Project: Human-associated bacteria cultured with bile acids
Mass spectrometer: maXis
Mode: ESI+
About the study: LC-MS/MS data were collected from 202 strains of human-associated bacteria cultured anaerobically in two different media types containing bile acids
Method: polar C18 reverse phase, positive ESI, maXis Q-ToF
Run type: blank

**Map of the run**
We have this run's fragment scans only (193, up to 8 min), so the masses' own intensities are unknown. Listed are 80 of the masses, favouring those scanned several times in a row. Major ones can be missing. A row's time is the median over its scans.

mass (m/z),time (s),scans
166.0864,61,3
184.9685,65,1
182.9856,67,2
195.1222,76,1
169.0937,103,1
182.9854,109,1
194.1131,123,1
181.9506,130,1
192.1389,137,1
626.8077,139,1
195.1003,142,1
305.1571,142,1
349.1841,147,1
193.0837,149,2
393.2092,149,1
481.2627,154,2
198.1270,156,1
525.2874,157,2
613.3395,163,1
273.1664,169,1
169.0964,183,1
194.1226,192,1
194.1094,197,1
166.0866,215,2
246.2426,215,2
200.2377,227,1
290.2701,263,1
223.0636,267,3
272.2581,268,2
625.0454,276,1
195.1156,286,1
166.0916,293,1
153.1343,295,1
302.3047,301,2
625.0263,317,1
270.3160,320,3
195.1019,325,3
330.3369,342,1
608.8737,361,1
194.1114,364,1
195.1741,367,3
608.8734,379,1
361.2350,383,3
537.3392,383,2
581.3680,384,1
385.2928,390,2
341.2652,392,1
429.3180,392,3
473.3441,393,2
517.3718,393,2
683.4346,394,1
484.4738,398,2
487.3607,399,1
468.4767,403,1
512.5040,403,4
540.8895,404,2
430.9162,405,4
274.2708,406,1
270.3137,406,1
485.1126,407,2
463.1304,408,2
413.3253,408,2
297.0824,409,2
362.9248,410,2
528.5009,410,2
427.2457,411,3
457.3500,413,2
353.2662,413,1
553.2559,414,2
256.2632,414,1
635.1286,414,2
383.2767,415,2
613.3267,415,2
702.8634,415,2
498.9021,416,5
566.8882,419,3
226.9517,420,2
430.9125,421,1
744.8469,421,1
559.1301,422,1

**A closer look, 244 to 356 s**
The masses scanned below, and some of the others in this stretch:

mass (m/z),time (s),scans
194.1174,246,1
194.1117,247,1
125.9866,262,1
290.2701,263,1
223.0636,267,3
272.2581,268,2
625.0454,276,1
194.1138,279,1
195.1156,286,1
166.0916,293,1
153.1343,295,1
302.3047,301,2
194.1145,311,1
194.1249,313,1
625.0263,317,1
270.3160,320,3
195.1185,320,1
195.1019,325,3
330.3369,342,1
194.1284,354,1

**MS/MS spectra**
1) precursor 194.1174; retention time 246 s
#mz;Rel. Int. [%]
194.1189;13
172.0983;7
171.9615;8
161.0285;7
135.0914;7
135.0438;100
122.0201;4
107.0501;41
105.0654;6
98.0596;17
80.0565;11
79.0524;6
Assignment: Composition C11H16NO2+; not identified further. This scan alone may not settle the call. Confidence 0.97.
Annotated peaks:
  98.0596 C5H8NO+
  135.0438 C8H7O2+
  194.1189 C11H16NO2+ precursor

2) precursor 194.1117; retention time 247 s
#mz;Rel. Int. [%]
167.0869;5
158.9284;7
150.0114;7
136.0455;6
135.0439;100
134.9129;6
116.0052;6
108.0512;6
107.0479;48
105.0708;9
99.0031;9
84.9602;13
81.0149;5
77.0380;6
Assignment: Formula: undetermined. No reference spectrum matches.

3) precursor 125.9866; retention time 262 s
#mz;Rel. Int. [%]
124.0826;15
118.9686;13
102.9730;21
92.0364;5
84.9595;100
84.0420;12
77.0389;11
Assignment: Probably not a sample metabolite as such: calcium adduct ion, CaC3H4NO2+. Confidence 0.65.

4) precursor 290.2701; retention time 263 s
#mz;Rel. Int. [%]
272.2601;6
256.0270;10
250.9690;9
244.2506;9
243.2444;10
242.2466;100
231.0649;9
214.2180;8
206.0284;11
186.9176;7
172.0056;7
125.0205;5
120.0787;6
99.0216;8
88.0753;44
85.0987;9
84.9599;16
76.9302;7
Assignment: Composition C16H36NO3+; not identified further. This scan alone may not settle the call. Confidence 0.92.
Annotated peaks:
  88.0753 C4H10NO+
  242.2466 C15H32NO+

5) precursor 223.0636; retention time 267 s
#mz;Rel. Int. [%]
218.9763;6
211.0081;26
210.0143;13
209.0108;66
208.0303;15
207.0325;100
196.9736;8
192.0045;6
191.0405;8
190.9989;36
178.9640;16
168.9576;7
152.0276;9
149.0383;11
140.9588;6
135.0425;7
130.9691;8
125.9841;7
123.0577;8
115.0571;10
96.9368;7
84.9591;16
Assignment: Tentative composition C9H19S3+. This scan alone may not settle the call. Much of the strong signal is not assigned to this ion.

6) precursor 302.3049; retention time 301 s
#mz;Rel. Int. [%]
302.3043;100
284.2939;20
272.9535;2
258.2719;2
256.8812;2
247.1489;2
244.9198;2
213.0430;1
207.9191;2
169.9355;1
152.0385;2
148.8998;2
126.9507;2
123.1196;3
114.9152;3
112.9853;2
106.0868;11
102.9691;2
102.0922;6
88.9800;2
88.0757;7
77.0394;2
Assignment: C18H40NO2+; most likely C18H39NO2 as [M+H]+. No structure assigned. Confidence 0.82.
Annotated peaks:
  88.0757 C4H10NO+
  102.0922 C5H12NO+
  106.0868 C4H12NO2+
  284.2939 C18H38NO+
  302.3043 C18H40NO2+ precursor
Chance of each structure:
  stearic acid, CCCCCCCCCCCCCCCCCC(=O)O as [M+NH4]+ (17%)
  2,2'-(Tetradecylimino)diethanol, CCCCCCCCCCCCCCN(CCO)CCO as [M+H]+ (5%)
  something else (78%)

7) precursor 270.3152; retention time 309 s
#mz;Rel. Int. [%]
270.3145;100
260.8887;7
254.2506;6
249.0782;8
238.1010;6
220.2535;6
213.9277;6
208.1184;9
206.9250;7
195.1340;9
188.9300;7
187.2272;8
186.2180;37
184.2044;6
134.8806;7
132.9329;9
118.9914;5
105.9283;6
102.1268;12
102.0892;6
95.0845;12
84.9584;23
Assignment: Tentative composition C18H40N+.

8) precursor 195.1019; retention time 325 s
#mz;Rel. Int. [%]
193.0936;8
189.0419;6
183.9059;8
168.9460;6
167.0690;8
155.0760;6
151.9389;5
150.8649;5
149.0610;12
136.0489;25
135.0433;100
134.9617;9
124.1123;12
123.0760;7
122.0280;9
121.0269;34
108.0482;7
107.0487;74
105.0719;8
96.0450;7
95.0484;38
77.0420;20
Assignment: C11H15O3+; most likely C11H14O3 as [M+H]+. No structure assigned. This scan alone may not settle the call. Confidence 0.79.
Annotated peaks:
  95.0484 C6H7O+
  107.0487 C7H7O+
  135.0433 C8H7O2+

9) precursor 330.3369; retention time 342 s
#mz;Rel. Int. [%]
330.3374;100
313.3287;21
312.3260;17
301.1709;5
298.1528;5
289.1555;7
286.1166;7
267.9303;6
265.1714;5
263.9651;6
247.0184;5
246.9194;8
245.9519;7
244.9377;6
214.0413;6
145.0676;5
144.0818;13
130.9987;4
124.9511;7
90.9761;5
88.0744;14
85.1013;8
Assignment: Tentative composition C20H44NO2+.

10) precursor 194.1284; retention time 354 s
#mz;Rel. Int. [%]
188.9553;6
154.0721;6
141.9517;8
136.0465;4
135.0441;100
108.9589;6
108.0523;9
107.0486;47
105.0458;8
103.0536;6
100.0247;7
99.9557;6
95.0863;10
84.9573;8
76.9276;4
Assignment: Tentative composition C10H16N3O+. The call may need more than this one scan.

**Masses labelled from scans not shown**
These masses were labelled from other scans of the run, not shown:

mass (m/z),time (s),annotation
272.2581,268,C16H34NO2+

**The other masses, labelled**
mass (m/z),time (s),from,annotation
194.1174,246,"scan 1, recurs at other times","probably C11H16NO2+ (perhaps background, or a peak's tail)"
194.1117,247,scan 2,unassigned
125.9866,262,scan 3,probably a calcium adduct ion
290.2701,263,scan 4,probably C16H36NO3+
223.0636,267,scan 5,tentatively C9H19S3+ (the spectrum may be mixed)
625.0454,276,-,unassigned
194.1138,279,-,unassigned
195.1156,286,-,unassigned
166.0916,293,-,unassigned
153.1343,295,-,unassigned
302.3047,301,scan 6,probably C18H39NO2 [M+H]+
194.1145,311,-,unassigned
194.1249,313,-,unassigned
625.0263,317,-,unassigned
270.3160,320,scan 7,tentatively C18H40N+
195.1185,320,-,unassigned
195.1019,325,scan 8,probably C11H14O3 [M+H]+
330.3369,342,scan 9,tentatively C20H44NO2+
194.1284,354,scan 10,tentatively C10H16N3O+